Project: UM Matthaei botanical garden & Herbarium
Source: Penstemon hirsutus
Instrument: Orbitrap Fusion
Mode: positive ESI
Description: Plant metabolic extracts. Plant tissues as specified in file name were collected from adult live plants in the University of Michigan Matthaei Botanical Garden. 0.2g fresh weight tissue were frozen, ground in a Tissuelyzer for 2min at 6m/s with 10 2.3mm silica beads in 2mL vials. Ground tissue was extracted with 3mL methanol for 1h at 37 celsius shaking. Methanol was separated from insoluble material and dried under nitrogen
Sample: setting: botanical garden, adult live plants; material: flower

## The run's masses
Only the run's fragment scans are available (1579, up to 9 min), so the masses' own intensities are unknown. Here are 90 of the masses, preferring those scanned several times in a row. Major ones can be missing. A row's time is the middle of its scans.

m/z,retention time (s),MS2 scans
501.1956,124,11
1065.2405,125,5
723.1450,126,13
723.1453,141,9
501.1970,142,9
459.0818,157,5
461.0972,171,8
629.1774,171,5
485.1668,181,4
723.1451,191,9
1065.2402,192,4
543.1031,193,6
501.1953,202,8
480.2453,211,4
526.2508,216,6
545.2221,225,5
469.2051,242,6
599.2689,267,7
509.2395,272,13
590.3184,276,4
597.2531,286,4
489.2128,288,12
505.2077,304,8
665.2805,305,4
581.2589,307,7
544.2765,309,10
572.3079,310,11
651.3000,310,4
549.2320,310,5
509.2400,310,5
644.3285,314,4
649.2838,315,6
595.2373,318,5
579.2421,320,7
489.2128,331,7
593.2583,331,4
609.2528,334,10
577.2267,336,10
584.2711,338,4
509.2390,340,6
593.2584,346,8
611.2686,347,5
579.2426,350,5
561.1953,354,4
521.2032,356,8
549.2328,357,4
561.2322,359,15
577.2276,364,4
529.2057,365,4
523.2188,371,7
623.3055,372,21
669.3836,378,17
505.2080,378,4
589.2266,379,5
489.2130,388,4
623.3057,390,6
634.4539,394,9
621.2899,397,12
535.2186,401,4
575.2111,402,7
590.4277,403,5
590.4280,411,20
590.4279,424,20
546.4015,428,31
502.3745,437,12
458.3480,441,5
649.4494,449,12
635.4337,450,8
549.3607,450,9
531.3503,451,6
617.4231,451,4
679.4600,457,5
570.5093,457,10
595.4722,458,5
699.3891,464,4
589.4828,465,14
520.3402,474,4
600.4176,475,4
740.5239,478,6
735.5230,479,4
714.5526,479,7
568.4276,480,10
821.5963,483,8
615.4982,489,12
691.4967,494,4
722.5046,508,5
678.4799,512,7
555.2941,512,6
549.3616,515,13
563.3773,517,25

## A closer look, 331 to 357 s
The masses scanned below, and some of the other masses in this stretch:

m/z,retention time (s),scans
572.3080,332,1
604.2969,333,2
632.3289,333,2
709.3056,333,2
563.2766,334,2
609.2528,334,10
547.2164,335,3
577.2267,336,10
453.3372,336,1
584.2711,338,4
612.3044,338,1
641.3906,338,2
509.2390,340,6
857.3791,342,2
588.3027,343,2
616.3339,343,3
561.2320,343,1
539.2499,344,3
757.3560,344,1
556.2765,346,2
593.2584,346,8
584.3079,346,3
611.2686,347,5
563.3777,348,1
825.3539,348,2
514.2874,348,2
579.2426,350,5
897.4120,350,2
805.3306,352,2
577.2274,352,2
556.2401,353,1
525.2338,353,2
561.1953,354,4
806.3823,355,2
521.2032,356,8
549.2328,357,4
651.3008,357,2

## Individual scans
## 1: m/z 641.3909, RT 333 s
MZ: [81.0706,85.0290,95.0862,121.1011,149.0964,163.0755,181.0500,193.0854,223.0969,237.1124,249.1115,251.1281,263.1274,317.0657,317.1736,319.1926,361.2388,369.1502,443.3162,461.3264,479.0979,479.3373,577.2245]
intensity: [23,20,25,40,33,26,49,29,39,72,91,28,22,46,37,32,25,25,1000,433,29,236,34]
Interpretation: Ranked ion formulas (unconfirmed): C34H57O11+, score 0.61. The first would be C34H56O11 as [M+H]+. Assuming C34H57O11+: assigned product ions: 479.3373 C28H47O6+, 461.3264 C28H45O5+, 443.3162 C28H43O4+, 317.0657 C16H13O7+, 249.1115 C14H17O4+, 237.1124 C13H17O4+, 181.0500 C9H9O4+. Precursor loses C6H10O5 to 479.3373, C6H12O6 to 461.3264.

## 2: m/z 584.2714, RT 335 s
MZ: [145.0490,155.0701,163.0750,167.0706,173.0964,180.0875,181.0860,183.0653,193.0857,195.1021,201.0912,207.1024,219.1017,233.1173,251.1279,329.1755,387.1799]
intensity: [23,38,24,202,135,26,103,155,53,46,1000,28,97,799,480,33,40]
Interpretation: C28H42NO12+; most likely C28H38O12 as [M+NH4]+. No structure assigned.
Possible structures for C28H38O12 [M+NH4]+ (probability): 0.14 COc1cc(C2OC(c3cc(OC)c(OC4OC(CO)C(O)C(O)C4O)c(OC)c3)C(C)C2C)cc(OC)c1O (in silico); 0.86 other
Assigned peaks: 167.0706 C9H11O3+; 173.0964 C12H13O+; 181.0860 C10H13O3+; 183.0653 C9H11O4+; 193.0857 C11H13O3+; 195.1021 C11H15O3+; 201.0912 C13H13O2+; 219.1017 C13H15O3+; 233.1173 C14H17O3+; 251.1279 C14H19O4+; 387.1799 C22H27O6+

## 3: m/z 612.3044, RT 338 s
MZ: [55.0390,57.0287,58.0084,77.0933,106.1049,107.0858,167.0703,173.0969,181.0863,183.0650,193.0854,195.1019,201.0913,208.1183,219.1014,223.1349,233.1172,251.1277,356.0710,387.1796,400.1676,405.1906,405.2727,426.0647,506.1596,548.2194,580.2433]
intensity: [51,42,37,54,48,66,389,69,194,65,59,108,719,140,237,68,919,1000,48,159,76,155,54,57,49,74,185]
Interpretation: Best ion formula, uncertain: C30H46NO12+. A better scan would help confirm this.
Possible structures for C30H42O12 [M+NH4]+ (probability): 0.22 CCCCOC(c1ccc(O)c(OC)c1)C1COC(c2ccc(O)c(OC)c2)C1COC1OC(CO)C(O)C(O)C1O; 0.03 CCCCOC(c1ccc(O)c(OC)c1)C1COC(c2ccc(OC3OC(CO)C(O)C(O)C3O)c(OC)c2)C1CO (in silico); 0.75 other
Assigned peaks: 107.0858 C8H11+; 167.0703 C9H11O3+; 173.0969 C12H13O+; 181.0863 C10H13O3+; 183.0650 C9H11O4+; 193.0854 C11H13O3+; 195.1019 C11H15O3+; 201.0913 C13H13O2+; 208.1183 C8H18NO5+; 219.1014 C13H15O3+; 233.1172 C14H17O3+; 251.1277 C14H19O4+; 387.1796 C22H27O6+; 405.1906 C22H29O7+

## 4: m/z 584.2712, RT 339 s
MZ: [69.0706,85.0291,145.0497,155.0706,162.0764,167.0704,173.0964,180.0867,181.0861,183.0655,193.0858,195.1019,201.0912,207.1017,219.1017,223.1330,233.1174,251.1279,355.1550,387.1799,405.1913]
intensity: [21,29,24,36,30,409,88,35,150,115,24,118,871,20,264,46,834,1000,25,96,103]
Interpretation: C28H42NO12+; most likely C28H38O12 as [M+NH4]+. No structure assigned.
Possible structures for C28H38O12 [M+NH4]+ (probability): 0.14 COc1cc(C2OC(c3cc(OC)c(OC4OC(CO)C(O)C(O)C4O)c(OC)c3)C(C)C2C)cc(OC)c1O (in silico); 0.86 other
Assigned peaks: 167.0704 C9H11O3+; 173.0964 C12H13O+; 181.0861 C10H13O3+; 183.0655 C9H11O4+; 195.1019 C11H15O3+; 201.0912 C13H13O2+; 219.1017 C13H15O3+; 223.1330 C13H19O3+; 233.1174 C14H17O3+; 251.1279 C14H19O4+; 387.1799 C22H27O6+; 405.1913 C22H29O7+

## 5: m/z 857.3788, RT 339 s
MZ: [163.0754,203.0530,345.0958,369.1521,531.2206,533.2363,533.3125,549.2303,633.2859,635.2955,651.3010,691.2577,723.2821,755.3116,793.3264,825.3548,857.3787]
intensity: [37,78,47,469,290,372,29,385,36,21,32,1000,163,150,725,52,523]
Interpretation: Best ion formula, uncertain: C39H62NaO19+. This ion alone may not settle the call.
Assigned peaks: 203.0530 C6H12NaO6+; 369.1521 C16H26NaO8+; 531.2206 C26H36NaO10+; 533.2363 C26H38NaO10+; 549.2303 C26H38NaO11+; 723.2821 C33H48NaO16+; 825.3548 C38H58NaO18+ (CH4O lost); 857.3787 precursor

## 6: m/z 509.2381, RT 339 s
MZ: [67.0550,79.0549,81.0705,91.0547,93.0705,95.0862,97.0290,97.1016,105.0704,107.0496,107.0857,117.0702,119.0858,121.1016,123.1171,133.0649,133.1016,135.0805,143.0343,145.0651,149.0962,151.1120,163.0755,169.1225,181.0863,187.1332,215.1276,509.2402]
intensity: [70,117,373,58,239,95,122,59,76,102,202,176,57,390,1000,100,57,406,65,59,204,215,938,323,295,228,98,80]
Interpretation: C26H37O10+; most likely C26H36O10 as [M+H]+. No structure assigned.
Assigned peaks: 67.0550 C5H7+; 79.0549 C6H7+; 81.0705 C6H9+; 91.0547 C7H7+; 93.0705 C7H9+; 95.0862 C7H11+; 97.0290 C5H5O2+; 97.1016 C7H13+; 105.0704 C8H9+; 107.0496 C7H7O+; 107.0857 C8H11+; 117.0702 C9H9+; 119.0858 C9H11+; 121.1016 C9H13+; 123.1171 C9H15+; 133.0649 C9H9O+; 133.1016 C10H13+; 135.0805 C9H11O+; 143.0343 C6H7O4+; 145.0651 C10H9O+; 149.0962 C10H13O+; 151.1120 C10H15O+; 163.0755 C10H11O2+; 169.1225 C10H17O2+; 181.0863 C10H13O3+; 187.1332 C10H19O3+; 215.1276 C11H19O4+; 509.2402 precursor

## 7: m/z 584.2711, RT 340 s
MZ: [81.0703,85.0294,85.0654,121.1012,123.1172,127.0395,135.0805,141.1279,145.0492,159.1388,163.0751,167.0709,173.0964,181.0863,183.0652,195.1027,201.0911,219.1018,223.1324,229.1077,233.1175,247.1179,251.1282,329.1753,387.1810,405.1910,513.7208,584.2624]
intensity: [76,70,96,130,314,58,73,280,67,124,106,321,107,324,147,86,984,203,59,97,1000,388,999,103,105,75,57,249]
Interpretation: C28H42NO12+; most likely C28H38O12 as [M+NH4]+. No structure assigned.
Possible structures for C28H38O12 [M+NH4]+ (probability): 0.14 COc1cc(C2OC(c3cc(OC)c(OC4OC(CO)C(O)C(O)C4O)c(OC)c3)C(C)C2C)cc(OC)c1O (in silico); 0.86 other
Assigned peaks: 81.0703 C6H9+; 85.0294 C4H5O2+; 85.0654 C5H9O+; 121.1012 C9H13+; 123.1172 C9H15+; 127.0395 C6H7O3+; 135.0805 C9H11O+; 141.1279 C9H17O+; 145.0492 C6H9O4+; 159.1388 C9H19O2+; 163.0751 C10H11O2+; 167.0709 C9H11O3+; 173.0964 C12H13O+; 181.0863 C10H13O3+; 183.0652 C9H11O4+; 195.1027 C11H15O3+; 201.0911 C13H13O2+; 219.1018 C13H15O3+; 223.1324 C13H19O3+; 229.1077 C11H17O5+; 233.1175 C14H17O3+; 247.1179 C11H19O6+; 251.1282 C14H19O4+; 329.1753 C20H25O4+; 387.1810 C22H27O6+; 405.1910 C22H29O7+

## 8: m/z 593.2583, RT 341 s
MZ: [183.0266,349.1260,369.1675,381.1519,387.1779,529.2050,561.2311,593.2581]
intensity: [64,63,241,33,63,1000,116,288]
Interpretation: Best ion formula, uncertain: C28H42NaO12+. A better scan would help confirm this.
Assigned peaks: 183.0266 C6H8NaO5+; 349.1260 C16H22NaO7+; 369.1675 C20H26NaO5+; 387.1779 C20H28NaO6+; 561.2311 C27H38NaO11+ (CH4O lost); 593.2581 precursor

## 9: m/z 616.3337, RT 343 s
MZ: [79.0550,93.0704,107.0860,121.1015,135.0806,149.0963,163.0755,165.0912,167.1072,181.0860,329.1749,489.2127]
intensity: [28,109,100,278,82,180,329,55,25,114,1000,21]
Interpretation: Ranked ion formulas (unconfirmed): C30H50NO12+, score 0.68. The first would be C30H46O12 as [M+NH4]+. Assuming C30H50NO12+: assigned product ions: 329.1749 C20H25O4+, 181.0860 C10H13O3+, 165.0912 C10H13O2+, 163.0755 C10H11O2+, 149.0963 C10H13O+, 135.0806 C9H11O+, 121.1015 C9H13+, 107.0860 C8H11+, 93.0704 C7H9+.

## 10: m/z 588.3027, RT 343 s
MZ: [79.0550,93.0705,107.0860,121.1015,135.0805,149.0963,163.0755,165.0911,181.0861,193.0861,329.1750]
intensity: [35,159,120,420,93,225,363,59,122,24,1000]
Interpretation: By mass alone: 121.1015 C9H13+, 107.0860 C8H11+, 93.0705 C7H9+.

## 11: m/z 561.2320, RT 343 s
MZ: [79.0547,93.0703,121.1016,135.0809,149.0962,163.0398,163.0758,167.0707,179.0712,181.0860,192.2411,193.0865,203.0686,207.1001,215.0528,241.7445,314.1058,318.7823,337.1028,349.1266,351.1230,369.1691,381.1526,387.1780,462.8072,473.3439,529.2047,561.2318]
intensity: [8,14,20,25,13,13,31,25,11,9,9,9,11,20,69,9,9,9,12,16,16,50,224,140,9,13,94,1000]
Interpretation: C27H38NaO11+; most likely C27H38O11 as [M+Na]+. No structure assigned.
Assigned peaks: 93.0703 C7H9+; 121.1016 C9H13+; 135.0809 C9H11O+; 149.0962 C10H13O+; 163.0398 C9H7O3+; 163.0758 C10H11O2+; 167.0707 C9H11O3+; 179.0712 C10H11O3+; 181.0860 C10H13O3+; 203.0686 C10H12NaO3+; 207.1001 C10H16NaO3+; 215.0528 C7H12NaO6+; 349.1266 C16H22NaO7+; 381.1526 C17H26NaO8+; 387.1780 C20H28NaO6+; 529.2047 C26H34NaO10+ (CH4O lost); 561.2318 precursor

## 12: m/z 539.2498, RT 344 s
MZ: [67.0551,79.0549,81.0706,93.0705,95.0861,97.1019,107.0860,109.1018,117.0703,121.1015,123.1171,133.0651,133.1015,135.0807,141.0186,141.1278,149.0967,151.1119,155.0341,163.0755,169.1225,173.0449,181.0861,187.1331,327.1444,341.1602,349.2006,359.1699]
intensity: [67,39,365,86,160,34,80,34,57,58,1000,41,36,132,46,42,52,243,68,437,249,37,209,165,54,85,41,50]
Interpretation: Elutes with scan 11, and the two masses fit one molecule, C27H38O11, as [M+Na]+ there and [M+H]+ here. The ion is then C27H39O11+.
Assigned peaks: 67.0551 C5H7+; 81.0706 C6H9+; 93.0705 C7H9+; 95.0861 C7H11+; 107.0860 C8H11+; 117.0703 C9H9+; 121.1015 C9H13+; 123.1171 C9H15+; 133.0651 C9H9O+; 135.0807 C9H11O+; 141.0186 C6H5O4+; 141.1278 C9H17O+; 149.0967 C10H13O+; 151.1119 C10H15O+; 155.0341 C7H7O4+; 163.0755 C10H11O2+; 169.1225 C10H17O2+; 181.0861 C10H13O3+; 187.1331 C10H19O3+; 327.1444 C16H23O7+; 341.1602 C17H25O7+; 349.2006 C20H29O5+; 359.1699 C17H27O8+

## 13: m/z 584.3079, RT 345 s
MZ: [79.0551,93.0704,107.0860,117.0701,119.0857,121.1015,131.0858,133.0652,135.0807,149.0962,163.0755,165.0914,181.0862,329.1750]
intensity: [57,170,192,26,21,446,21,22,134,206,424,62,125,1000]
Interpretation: C29H46NO11+; most likely C29H42O11 as [M+NH4]+. No structure assigned. A better scan would help confirm this.
Assigned peaks: 79.0551 C6H7+; 93.0704 C7H9+; 107.0860 C8H11+; 121.1015 C9H13+; 135.0807 C9H11O+; 149.0962 C10H13O+; 163.0755 C10H11O2+; 165.0914 C10H13O2+; 181.0862 C10H13O3+; 329.1750 C20H25O4+

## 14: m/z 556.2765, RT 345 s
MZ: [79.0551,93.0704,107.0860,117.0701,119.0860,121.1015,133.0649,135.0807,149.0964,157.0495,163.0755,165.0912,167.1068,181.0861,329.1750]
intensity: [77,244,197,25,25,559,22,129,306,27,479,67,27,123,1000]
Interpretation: Comes out with scan 11, and together they fit one molecule, C27H38O11, as [M+Na]+ there and [M+NH4]+ here. That would make the ion C27H42NO11+.
Assigned peaks: 79.0551 C6H7+; 93.0704 C7H9+; 107.0860 C8H11+; 121.1015 C9H13+; 135.0807 C9H11O+; 149.0964 C10H13O+; 163.0755 C10H11O2+; 165.0912 C10H13O2+; 181.0861 C10H13O3+; 329.1750 C20H25O4+

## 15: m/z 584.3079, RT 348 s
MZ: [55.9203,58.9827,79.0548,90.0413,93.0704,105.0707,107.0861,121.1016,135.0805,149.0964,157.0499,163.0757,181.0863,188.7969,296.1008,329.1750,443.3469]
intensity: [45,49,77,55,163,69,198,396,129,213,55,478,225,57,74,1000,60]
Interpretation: C29H46NO11+; most likely C29H42O11 as [M+NH4]+. No structure assigned. A better scan would help confirm this.
Assigned peaks: 79.0548 C6H7+; 93.0704 C7H9+; 105.0707 C8H9+; 107.0861 C8H11+; 121.1016 C9H13+; 135.0805 C9H11O+; 149.0964 C10H13O+; 157.0499 C7H9O4+; 163.0757 C10H11O2+; 181.0863 C10H13O3+; 329.1750 C20H25O4+

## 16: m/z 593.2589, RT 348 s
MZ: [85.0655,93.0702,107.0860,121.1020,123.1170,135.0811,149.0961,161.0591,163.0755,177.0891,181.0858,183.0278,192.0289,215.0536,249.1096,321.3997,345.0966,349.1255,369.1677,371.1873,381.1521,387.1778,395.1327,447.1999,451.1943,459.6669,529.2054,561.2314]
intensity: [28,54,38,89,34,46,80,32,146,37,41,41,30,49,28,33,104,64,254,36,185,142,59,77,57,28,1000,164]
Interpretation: C30H41O12+; most likely C30H40O12 as [M+H]+. No structure assigned. A better scan would help confirm this.
Assigned peaks: 93.0702 C7H9+; 121.1020 C9H13+; 135.0811 C9H11O+; 149.0961 C10H13O+; 163.0755 C10H11O2+; 181.0858 C10H13O3+; 345.0966 C18H17O7+; 395.1327 C19H23O9+; 447.1999 C24H31O8+; 529.2054 C28H33O10+; 561.2314 C29H37O11+ (CH4O lost)

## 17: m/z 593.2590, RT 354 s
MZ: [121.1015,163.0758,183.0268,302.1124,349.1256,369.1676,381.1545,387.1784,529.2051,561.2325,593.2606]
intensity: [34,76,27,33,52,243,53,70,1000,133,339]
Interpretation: Best ion formula, uncertain: C30H41O12+. A better scan would help confirm this.
Assigned peaks: 163.0758 C10H11O2+; 381.1545 C19H25O8+; 529.2051 C28H33O10+; 561.2325 C29H37O11+ (CH4O lost); 593.2606 precursor

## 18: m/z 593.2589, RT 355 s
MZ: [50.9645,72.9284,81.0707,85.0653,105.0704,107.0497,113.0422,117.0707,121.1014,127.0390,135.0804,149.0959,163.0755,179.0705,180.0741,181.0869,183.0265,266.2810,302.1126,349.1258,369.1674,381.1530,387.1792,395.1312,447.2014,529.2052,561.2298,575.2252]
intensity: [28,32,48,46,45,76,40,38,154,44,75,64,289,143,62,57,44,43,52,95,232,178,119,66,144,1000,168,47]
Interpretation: Best ion formula, uncertain: C30H41O12+. A better scan would help confirm this.
Assigned peaks: 81.0707 C6H9+; 85.0653 C5H9O+; 105.0704 C8H9+; 107.0497 C7H7O+; 121.1014 C9H13+; 127.0390 C6H7O3+; 135.0804 C9H11O+; 149.0959 C10H13O+; 163.0755 C10H11O2+; 179.0705 C10H11O3+; 181.0869 C10H13O3+; 387.1792 C22H27O6+; 447.2014 C24H31O8+; 529.2052 C28H33O10+

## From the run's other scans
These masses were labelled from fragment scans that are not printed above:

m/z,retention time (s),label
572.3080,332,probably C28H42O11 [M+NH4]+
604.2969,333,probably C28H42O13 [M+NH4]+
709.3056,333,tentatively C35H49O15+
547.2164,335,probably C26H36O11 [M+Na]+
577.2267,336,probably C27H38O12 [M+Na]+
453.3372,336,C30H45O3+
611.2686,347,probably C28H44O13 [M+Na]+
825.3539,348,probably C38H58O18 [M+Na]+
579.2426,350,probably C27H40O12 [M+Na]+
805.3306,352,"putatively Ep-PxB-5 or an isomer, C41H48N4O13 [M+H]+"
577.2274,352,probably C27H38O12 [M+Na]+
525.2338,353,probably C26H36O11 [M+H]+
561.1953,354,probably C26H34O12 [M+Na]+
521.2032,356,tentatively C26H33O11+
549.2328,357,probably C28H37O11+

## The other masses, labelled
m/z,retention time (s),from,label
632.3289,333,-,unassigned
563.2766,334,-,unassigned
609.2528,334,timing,probably [M+Na]+ of the molecule that gives 604.2969 (C28H42O13)
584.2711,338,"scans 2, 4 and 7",probably C28H38O12 [M+NH4]+
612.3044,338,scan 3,tentatively C30H46NO12+
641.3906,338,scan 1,unassigned
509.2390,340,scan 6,probably C26H36O10 [M+H]+
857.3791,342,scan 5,tentatively C39H62NaO19+
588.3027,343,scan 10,unassigned
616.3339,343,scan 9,unassigned
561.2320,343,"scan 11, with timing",probably [M+Na]+ of the molecule that gives 539.2499 (C27H38O11)
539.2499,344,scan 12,probably C27H38O11 [M+H]+
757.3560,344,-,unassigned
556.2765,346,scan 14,tentatively C27H42NO11+
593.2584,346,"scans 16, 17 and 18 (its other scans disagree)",probably C30H40O12 [M+H]+
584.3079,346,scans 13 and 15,probably C29H42O11 [M+NH4]+
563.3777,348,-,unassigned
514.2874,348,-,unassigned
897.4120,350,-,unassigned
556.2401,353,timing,probably [M+NH4]+ of the molecule that gives 561.1953 (C26H34O12)
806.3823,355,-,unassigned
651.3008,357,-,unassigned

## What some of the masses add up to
- At 333 s, 2 masses probably come from one molecule, C28H42O13: 604.2969 [M+NH4]+ and 609.2528 [M+Na]+.
- At 344 s, 2 masses probably come from one molecule, C27H38O11: 539.2499 [M+H]+ and 561.2320 [M+Na]+.
- At 354 s, 2 masses probably come from one molecule, C26H34O12: 561.1953 [M+Na]+ and 556.2401 [M+NH4]+.